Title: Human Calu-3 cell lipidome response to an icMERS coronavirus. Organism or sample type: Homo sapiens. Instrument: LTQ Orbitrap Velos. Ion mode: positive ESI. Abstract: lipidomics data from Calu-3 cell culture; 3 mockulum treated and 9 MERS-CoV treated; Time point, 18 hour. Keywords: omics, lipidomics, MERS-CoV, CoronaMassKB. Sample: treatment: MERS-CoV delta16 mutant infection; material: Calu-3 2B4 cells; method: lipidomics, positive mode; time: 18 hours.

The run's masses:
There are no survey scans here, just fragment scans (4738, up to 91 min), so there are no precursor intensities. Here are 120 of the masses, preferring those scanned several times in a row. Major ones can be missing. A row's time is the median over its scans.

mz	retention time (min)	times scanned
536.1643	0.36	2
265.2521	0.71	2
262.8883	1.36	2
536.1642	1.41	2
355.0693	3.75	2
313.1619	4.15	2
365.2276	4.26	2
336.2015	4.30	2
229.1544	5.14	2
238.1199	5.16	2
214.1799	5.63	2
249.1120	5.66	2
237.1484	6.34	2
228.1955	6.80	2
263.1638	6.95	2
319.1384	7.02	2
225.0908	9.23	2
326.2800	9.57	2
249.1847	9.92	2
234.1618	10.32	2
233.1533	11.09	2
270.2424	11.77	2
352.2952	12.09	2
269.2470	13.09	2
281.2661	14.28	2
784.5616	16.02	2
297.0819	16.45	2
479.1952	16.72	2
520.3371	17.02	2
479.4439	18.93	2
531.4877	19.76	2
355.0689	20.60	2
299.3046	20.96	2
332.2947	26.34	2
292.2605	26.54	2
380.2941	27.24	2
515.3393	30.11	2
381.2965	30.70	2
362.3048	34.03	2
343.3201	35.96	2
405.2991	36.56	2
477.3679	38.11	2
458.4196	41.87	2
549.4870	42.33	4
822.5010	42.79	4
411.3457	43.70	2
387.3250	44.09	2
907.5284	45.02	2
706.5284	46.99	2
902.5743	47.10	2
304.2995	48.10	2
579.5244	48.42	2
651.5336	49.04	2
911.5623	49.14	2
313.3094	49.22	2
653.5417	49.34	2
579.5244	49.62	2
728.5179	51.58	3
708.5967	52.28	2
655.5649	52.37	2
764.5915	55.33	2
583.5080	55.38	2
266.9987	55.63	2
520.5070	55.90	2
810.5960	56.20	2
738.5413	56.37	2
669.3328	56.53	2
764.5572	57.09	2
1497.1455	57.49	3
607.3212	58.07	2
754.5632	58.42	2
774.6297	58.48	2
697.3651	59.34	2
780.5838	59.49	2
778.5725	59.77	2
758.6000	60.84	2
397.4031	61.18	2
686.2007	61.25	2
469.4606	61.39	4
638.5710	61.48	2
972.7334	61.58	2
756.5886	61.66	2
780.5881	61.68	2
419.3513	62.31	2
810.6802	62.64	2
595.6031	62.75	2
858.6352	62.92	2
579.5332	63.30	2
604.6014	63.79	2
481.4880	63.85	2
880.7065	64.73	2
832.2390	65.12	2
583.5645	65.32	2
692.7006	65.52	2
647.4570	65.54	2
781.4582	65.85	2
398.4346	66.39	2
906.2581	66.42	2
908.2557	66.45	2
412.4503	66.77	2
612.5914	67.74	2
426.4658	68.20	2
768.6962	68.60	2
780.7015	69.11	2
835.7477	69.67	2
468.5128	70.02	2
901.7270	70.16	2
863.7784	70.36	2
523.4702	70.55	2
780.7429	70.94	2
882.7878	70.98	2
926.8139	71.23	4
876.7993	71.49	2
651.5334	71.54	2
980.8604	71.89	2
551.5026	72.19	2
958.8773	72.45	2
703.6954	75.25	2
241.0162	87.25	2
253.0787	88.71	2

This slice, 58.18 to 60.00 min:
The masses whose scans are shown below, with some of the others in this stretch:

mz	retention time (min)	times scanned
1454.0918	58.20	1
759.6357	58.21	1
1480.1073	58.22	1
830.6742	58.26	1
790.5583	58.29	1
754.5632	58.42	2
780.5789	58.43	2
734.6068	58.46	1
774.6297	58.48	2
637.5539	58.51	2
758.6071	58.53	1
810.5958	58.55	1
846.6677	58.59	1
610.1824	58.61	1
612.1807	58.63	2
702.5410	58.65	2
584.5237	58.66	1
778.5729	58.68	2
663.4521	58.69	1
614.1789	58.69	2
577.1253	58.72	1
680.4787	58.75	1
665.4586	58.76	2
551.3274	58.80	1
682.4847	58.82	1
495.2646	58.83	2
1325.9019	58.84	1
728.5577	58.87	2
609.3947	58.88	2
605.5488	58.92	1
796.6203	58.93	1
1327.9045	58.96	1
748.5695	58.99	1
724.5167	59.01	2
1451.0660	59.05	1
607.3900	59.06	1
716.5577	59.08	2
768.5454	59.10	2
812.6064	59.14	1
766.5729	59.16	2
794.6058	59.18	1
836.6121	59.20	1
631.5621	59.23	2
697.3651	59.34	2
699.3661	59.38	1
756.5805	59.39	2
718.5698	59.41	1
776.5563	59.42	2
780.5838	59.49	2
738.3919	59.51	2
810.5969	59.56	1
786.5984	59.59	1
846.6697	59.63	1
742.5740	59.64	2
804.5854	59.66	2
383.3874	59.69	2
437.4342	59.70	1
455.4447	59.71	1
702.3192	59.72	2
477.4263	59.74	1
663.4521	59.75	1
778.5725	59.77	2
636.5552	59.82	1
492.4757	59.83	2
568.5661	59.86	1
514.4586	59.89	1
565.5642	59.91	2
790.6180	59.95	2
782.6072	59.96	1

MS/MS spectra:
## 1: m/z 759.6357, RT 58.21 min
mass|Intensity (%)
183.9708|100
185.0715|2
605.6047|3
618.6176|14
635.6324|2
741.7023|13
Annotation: Best ion formula, uncertain: C43H88N2O6P+. A better scan would help confirm this. Some main peaks are unassigned, so the spectrum may be mixed.

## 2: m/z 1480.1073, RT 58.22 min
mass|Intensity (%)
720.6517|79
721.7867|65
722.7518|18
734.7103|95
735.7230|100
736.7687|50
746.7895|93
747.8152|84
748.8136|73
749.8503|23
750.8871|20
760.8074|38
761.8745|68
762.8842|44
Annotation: Best ion formula, uncertain: C84H157N2O14P2+. Another ion of the same compound would help confirm this. Some main peaks are unassigned, so the spectrum may be mixed.

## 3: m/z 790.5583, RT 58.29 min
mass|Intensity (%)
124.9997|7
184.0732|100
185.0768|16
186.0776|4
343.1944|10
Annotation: C42H81NO10P+; most likely C42H80NO10P as [M+H]+. No structure assigned. Estimated probability 0.93.
Peak formulas, by exact mass:
- m/z 124.9997 C2H6O4P+
- m/z 184.0732 C5H15NO4P+

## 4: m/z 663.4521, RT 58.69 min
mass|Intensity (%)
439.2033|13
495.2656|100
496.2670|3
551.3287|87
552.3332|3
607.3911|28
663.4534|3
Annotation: Likely Tris(2,4-di-tert-butylphenyl)phosphate, CC(C)(C)c1ccc(OP(=O)(Oc2ccc(C(C)(C)C)cc2C(C)(C)C)Oc2ccc(C(C)(C)C)cc2C(C)(C)C)c(C(C)(C)C)c1 (C42H63O4P, [M+H]+). Estimated probability 0.82.
Possible structures for C42H63O4P [M+H]+ (probability):
- Tris(2,4-di-tert-butylphenyl)phosphate, CC(C)(C)c1ccc(OP(=O)(Oc2ccc(C(C)(C)C)cc2C(C)(C)C)Oc2ccc(C(C)(C)C)cc2C(C)(C)C)c(C(C)(C)C)c1 (0.82)
- not listed (0.18)
Peak formulas, by exact mass:
- m/z 439.2033 C26H32O4P+
- m/z 495.2656 C30H40O4P+ loss of C12H24
- m/z 551.3287 C34H48O4P+ loss of C8H16
- m/z 607.3911 C38H56O4P+ loss of C4H8
- m/z 663.4534 C42H64O4P+ (precursor)

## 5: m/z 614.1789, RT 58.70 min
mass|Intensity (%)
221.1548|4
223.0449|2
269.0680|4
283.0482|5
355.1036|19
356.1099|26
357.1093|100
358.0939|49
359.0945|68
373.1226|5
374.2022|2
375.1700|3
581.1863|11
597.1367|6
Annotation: Candidate ion formulas, none certain: C29H32N3O10S+ 0.08.

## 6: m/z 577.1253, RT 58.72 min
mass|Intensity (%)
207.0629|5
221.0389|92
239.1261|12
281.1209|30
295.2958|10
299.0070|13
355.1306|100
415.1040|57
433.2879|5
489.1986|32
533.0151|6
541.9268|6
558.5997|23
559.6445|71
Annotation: Likely siloxane background ion. A better scan would help confirm this. Estimated probability 0.93.

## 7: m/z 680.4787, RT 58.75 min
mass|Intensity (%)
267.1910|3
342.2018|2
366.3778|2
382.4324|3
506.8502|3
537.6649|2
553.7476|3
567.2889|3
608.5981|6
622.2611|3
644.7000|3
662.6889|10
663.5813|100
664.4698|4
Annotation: Best ion formula, uncertain: C42H67NO4P+. Another ion of the same compound would help confirm this. Some main peaks are unassigned, so the spectrum may be mixed.

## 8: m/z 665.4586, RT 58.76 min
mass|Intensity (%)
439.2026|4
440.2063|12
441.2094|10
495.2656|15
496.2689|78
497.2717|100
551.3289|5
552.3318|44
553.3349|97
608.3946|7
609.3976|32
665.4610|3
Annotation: Best ion formula, uncertain: C42H64O4P+. The selected precursor is its M+2 isotope peak.

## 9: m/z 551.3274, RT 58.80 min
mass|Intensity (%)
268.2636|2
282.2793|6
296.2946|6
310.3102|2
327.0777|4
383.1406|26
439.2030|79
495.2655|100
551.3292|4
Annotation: [M+H]+ of C34H47O4P; best candidate, uncertain: bis(2,4-ditert-butylphenyl) phenyl phosphate, CC(C)(C)c1ccc(OP(=O)(Oc2ccccc2)Oc2ccc(C(C)(C)C)cc2C(C)(C)C)c(C(C)(C)C)c1. Estimated probability 0.54. Class: Organic phosphoric acids and derivatives.
Possible structures for C34H47O4P [M+H]+ (probability):
- bis(2,4-ditert-butylphenyl) phenyl phosphate, CC(C)(C)c1ccc(OP(=O)(Oc2ccccc2)Oc2ccc(C(C)(C)C)cc2C(C)(C)C)c(C(C)(C)C)c1 (0.54)
- not listed (0.46)
Peak formulas, by exact mass:
- m/z 383.1406 C22H24O4P+ loss of C12H24
- m/z 439.2030 C26H32O4P+ loss of C8H16
- m/z 495.2655 C30H40O4P+ loss of C4H8
- m/z 551.3292 C34H48O4P+ (precursor)

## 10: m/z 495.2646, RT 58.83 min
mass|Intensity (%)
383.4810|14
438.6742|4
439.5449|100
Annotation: Composition C30H40O4P+; not identified further. A better scan would help confirm this. Some main peaks are unassigned, so the spectrum may be mixed.

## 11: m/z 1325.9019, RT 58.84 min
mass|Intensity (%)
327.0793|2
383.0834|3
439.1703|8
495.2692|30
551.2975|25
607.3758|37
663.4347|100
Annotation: Best ion formula, uncertain: C84H127O8P2+. Another ion of the same compound would help confirm this. Some main peaks are unassigned, so the spectrum may be mixed.

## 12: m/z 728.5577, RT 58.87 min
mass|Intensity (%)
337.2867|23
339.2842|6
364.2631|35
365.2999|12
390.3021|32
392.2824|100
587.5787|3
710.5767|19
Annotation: C41H79NO7P+; most likely C41H78NO7P as [M+H]+. No structure assigned. A better scan would help confirm this. Estimated probability 0.93.
Peak formulas, by exact mass:
- m/z 337.2867 C18H42O3P+
- m/z 364.2631 C25H34NO+

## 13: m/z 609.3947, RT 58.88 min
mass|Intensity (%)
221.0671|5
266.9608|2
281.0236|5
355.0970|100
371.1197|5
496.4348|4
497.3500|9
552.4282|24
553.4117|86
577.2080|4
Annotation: Best ion formula, uncertain: C38H56O4P+. The selected precursor is its M+2 isotope peak.

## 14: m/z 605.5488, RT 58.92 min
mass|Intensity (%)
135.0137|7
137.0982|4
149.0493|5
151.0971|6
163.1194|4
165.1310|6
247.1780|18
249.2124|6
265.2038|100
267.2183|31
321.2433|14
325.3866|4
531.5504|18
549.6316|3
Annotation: Best ion formula, uncertain: C39H73O4+. A better scan would help confirm this. Some main peaks are unassigned, so the spectrum may be mixed.

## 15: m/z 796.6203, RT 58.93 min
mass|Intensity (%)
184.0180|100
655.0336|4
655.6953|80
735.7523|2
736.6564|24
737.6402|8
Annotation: Best ion formula, uncertain: C46H87NO7P+. A better scan would help confirm this. Some main peaks are unassigned, so the spectrum may be mixed.

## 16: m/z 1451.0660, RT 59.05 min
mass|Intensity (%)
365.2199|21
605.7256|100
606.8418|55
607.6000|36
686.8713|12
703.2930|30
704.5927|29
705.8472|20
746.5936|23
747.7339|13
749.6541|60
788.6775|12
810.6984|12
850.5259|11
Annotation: Best ion formula, uncertain: C79H154NO17P2+. Some main peaks are unassigned, so the spectrum may be mixed.

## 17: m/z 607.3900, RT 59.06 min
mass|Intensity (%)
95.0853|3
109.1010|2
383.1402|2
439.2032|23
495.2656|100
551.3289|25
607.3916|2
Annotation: C38H56O4P+; most likely C38H55O4P as [M+H]+. No structure assigned. Estimated probability 0.87.
Possible structures for C38H55O4P [M+H]+ (probability):
- CC(C)(C)c1ccc(OP(=O)(Oc2ccc(C(C)(C)C)cc2C(C)(C)C)Oc2ccc(C(C)(C)C)cc2C(C)(C)C)cc1 (in silico) (0.16)
- (2-tert-butylphenyl) bis(2,4-ditert-butylphenyl) phosphate, CC(C)(C)c1ccc(OP(=O)(Oc2ccccc2C(C)(C)C)Oc2ccc(C(C)(C)C)cc2C(C)(C)C)c(C(C)(C)C)c1 (0.04)
- not listed (0.80)
Peak formulas, by exact mass:
- m/z 439.2032 C26H32O4P+ loss of C12H24
- m/z 495.2656 C30H40O4P+ loss of C8H16
- m/z 551.3289 C34H48O4P+ loss of C4H8
- m/z 607.3916 C38H56O4P+ (precursor)

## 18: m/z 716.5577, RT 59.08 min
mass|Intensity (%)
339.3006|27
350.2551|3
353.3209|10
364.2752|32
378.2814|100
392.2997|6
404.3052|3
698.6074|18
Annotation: Composition C40H79NO7P+; not identified further. A better scan would help confirm this.

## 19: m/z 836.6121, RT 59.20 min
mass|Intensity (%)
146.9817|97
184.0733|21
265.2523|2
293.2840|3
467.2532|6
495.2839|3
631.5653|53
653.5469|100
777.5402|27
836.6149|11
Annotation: C46H88NNaO8P+; most likely C46H88NO8P as [M+Na]+. No structure assigned. A better scan would help confirm this. Estimated probability 0.82.
Peak formulas, by exact mass:
- m/z 146.9817 C2H5NaO4P+
- m/z 467.2532 C23H41NaO6P+
- m/z 777.5402 C43H79NaO8P+ loss of C3H9N
- m/z 836.6149 C46H88NNaO8P+ (precursor)

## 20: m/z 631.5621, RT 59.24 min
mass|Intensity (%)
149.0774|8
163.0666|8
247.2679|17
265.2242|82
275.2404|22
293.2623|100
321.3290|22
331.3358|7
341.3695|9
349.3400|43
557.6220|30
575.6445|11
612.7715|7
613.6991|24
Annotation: Best ion formula, uncertain: C41H75O4+. A better scan would help confirm this. Some main peaks are unassigned, so the spectrum may be mixed.

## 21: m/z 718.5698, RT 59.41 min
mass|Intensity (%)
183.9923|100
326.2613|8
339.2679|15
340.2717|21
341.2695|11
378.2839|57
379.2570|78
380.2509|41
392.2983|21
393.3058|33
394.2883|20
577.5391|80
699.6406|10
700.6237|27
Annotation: Best ion formula, uncertain: C40H81NO7P+. A better scan would help confirm this.

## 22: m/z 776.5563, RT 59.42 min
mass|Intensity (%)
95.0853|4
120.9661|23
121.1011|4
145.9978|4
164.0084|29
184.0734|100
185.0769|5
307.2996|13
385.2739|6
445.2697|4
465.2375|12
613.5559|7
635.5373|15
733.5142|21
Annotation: Best ion formula, uncertain: C43H80NNaO7P+. Estimated probability 0.54.
Peak formulas, by exact mass:
- m/z 145.9978 C2H6NNaO3P+
- m/z 164.0084 C2H8NNaO4P+
- m/z 307.2996 C21H39O+
- m/z 385.2739 C25H37O3+
- m/z 465.2375 C23H39NaO6P+
- m/z 613.5559 C41H73O3+ loss of C2H7NNaO4P
- m/z 733.5142 C41H75NaO7P+ loss of C2H5N

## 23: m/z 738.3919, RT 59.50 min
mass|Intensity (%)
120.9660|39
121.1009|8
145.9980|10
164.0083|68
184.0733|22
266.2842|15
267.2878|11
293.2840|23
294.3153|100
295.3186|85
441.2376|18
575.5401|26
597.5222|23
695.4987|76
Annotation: Small ions: 121.1009 C9H13+.

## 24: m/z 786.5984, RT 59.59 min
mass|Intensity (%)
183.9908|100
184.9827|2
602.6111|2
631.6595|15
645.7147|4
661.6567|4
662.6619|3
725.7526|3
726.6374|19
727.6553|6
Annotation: Best ion formula, uncertain: C44H85NO8P+.

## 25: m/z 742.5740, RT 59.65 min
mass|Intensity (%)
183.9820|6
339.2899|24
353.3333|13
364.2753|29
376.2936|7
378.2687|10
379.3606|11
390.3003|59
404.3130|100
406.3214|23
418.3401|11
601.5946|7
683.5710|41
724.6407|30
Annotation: Best ion formula, uncertain: C42H81NO7P+. Estimated probability 0.80.
Peak formulas, by exact mass:
- m/z 339.2899 C21H39O3+
- m/z 390.3003 C24H40NO3+
- m/z 683.5710 C41H80O5P+ loss of CHNO2

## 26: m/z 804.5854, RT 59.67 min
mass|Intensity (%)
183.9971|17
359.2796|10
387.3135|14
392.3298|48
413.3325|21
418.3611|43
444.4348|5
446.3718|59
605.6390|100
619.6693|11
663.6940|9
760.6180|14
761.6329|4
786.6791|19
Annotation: Composition C47H83NO7P+; not identified further. A better scan would help confirm this.

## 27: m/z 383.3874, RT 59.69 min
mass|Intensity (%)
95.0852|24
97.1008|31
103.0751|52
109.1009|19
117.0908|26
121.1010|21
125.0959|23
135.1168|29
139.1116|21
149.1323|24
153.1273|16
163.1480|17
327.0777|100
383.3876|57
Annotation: C25H51O2+; most likely C25H50O2 as [M+H]+. No structure assigned. Estimated probability 0.87. Class: Fatty Acyls.
Possible structures for C25H50O2 [M+H]+ (probability):
- Methyl tetracosanoate, CCCCCCCCCCCCCCCCCCCCCCCC(=O)OC (0.38)
- not listed (0.62)
Peak formulas, by exact mass:
- m/z 95.0852 C7H11+
- m/z 97.1008 C7H13+
- m/z 103.0751 C5H11O2+
- m/z 109.1009 C8H13+
- m/z 117.0908 C6H13O2+
- m/z 121.1010 C9H13+
- m/z 125.0959 C8H13O+
- m/z 135.1168 C10H15+
- m/z 139.1116 C9H15O+
- m/z 149.1323 C11H17+
- m/z 153.1273 C10H17O+
- m/z 163.1480 C12H19+
- m/z 383.3876 C25H51O2+ (precursor)

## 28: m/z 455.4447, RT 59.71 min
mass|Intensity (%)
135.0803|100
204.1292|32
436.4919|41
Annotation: Best ion formula, uncertain: C29H59O3+. A better scan would help confirm this.

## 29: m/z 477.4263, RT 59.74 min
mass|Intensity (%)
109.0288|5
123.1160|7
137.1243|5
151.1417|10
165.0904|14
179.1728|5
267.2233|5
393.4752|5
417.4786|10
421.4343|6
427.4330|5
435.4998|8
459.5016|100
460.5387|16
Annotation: Best ion formula, uncertain: C29H58NaO3+. Another ion of the same compound would help confirm this.

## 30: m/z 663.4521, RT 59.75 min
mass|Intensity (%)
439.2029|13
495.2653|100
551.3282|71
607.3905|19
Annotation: [M+H]+ of C42H63O4P; probably Tris(2,4-di-tert-butylphenyl)phosphate, CC(C)(C)c1ccc(OP(=O)(Oc2ccc(C(C)(C)C)cc2C(C)(C)C)Oc2ccc(C(C)(C)C)cc2C(C)(C)C)c(C(C)(C)C)c1 or a near isomer. Estimated probability 0.75.
Possible structures for C42H63O4P [M+H]+ (probability):
- Tris(2,4-di-tert-butylphenyl)phosphate, CC(C)(C)c1ccc(OP(=O)(Oc2ccc(C(C)(C)C)cc2C(C)(C)C)Oc2ccc(C(C)(C)C)cc2C(C)(C)C)c(C(C)(C)C)c1 (0.40)
- tris(3,5-ditert-butylphenyl) phosphate, CC(C)(C)c1cc(OP(=O)(Oc2cc(C(C)(C)C)cc(C(C)(C)C)c2)Oc2cc(C(C)(C)C)cc(C(C)(C)C)c2)cc(C(C)(C)C)c1 (0.04)
- not listed (0.56)
Peak formulas, by exact mass:
- m/z 439.2029 C26H32O4P+
- m/z 495.2653 C30H40O4P+ loss of C12H24
- m/z 551.3282 C34H48O4P+ loss of C8H16
- m/z 607.3905 C38H56O4P+ loss of C4H8

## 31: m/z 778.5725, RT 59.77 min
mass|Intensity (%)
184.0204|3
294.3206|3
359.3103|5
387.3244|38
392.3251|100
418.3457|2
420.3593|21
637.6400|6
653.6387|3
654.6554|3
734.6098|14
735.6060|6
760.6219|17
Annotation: Composition C45H81NO7P+; not identified further. A better scan would help confirm this.

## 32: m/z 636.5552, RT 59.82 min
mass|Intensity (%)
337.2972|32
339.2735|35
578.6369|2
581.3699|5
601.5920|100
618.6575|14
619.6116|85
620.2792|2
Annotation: Best ion formula, uncertain: C39H74NO5+. A better scan would help confirm this. Some main peaks are unassigned, so the spectrum may be mixed.

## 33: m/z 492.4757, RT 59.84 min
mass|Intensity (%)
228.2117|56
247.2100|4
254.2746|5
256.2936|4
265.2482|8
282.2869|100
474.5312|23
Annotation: Composition C32H62NO2+; not identified further. A better scan would help confirm this. Some main peaks are unassigned, so the spectrum may be mixed.

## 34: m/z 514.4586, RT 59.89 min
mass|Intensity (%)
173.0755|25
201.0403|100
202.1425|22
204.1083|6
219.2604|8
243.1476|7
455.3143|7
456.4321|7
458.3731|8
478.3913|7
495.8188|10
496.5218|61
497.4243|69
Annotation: Composition C32H61NNaO2+; not identified further. Another ion of the same compound would help confirm this.

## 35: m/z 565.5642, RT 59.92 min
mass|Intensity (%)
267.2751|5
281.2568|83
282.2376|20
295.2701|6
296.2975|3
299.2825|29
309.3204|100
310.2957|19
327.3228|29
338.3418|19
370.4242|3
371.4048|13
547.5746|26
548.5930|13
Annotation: Composition C36H73N2O2+; not identified further. A better scan would help confirm this.

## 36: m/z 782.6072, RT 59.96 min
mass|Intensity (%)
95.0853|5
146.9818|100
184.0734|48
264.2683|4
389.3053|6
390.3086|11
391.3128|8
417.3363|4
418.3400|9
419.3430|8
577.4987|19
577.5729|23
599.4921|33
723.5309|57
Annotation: Best ion formula, uncertain: C45H85NO7P+. A better scan would help confirm this. Estimated probability 0.63.
Peak formulas, by exact mass:
- m/z 95.0853 C7H11+
- m/z 184.0734 C5H15NO4P+
- m/z 264.2683 C18H34N+
- m/z 389.3053 C25H41O3+
- m/z 417.3363 C27H45O3+
- m/z 599.4921 C38H65NO4+•
- m/z 723.5309 C42H76O7P+ loss of C3H9N

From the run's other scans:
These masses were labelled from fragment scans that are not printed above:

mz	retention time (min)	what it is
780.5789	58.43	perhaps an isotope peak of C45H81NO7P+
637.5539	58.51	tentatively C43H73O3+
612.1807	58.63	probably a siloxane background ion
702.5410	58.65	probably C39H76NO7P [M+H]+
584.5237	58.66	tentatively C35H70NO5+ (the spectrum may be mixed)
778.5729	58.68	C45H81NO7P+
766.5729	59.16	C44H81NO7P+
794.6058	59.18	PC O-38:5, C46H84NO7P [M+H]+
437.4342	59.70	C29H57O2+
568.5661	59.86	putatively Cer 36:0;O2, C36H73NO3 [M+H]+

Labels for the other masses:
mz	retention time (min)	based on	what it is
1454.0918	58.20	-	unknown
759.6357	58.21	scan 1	tentatively C43H88N2O6P+ (the spectrum may be mixed)
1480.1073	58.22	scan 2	tentatively C84H157N2O14P2+ (the spectrum may be mixed)
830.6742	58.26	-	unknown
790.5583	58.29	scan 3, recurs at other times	probably C42H80NO10P [M+H]+ (perhaps background, or a peak's tail)
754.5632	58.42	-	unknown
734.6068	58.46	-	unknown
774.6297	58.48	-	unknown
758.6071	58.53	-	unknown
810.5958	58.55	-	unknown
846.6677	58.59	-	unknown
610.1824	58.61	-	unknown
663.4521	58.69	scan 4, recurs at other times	likely Tris(2,4-di-tert-butylphenyl)phosphate, C42H63O4P [M+H]+, usually a lab contaminant (perhaps background, or a peak's tail)
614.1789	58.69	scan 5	unknown
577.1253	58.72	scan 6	probably a siloxane background ion
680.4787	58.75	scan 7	tentatively C42H67NO4P+ (the spectrum may be mixed)
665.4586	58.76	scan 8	perhaps an isotope peak of C42H64O4P+
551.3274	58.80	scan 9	tentatively bis(2,4-ditert-butylphenyl) phenyl phosphate, C34H47O4P [M+H]+, usually a lab contaminant
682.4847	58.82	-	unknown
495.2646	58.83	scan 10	probably C30H40O4P+ (the spectrum may be mixed)
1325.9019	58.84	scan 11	tentatively C84H127O8P2+ (the spectrum may be mixed)
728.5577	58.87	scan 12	probably C41H78NO7P [M+H]+
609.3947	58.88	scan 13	perhaps an isotope peak of C38H56O4P+
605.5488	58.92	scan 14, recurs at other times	tentatively C39H73O4+ (the spectrum may be mixed) (perhaps background, or a peak's tail)
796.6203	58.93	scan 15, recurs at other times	tentatively C46H87NO7P+ (the spectrum may be mixed) (perhaps background, or a peak's tail)
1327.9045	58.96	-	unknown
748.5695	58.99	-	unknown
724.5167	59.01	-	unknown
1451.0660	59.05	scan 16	tentatively C79H154NO17P2+ (the spectrum may be mixed)
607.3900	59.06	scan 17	probably C38H55O4P [M+H]+
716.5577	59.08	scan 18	probably C40H79NO7P+
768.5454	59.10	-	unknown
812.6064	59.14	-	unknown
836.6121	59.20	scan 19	probably C46H88NO8P [M+Na]+
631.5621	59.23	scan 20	tentatively C41H75O4+ (the spectrum may be mixed)
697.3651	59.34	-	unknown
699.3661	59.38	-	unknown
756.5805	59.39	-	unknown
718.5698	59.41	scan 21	tentatively C40H81NO7P+
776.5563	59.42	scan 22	tentatively C43H80NNaO7P+
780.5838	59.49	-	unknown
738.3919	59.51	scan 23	unknown
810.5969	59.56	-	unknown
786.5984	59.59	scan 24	tentatively C44H85NO8P+
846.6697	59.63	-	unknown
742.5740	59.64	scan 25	tentatively C42H81NO7P+
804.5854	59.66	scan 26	probably C47H83NO7P+
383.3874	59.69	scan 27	probably C25H50O2 [M+H]+
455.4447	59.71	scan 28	tentatively C29H59O3+
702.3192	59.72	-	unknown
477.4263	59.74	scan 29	tentatively C29H58NaO3+
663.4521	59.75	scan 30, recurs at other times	likely Tris(2,4-di-tert-butylphenyl)phosphate or an isomer, C42H63O4P [M+H]+, usually a lab contaminant (perhaps background, or a peak's tail)
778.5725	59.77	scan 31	probably C45H81NO7P+
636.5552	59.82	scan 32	tentatively C39H74NO5+ (the spectrum may be mixed)
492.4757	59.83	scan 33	probably C32H62NO2+ (the spectrum may be mixed)
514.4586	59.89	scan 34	probably C32H61NNaO2+
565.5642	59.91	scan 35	probably C36H73N2O2+
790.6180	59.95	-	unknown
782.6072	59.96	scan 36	tentatively C45H85NO7P+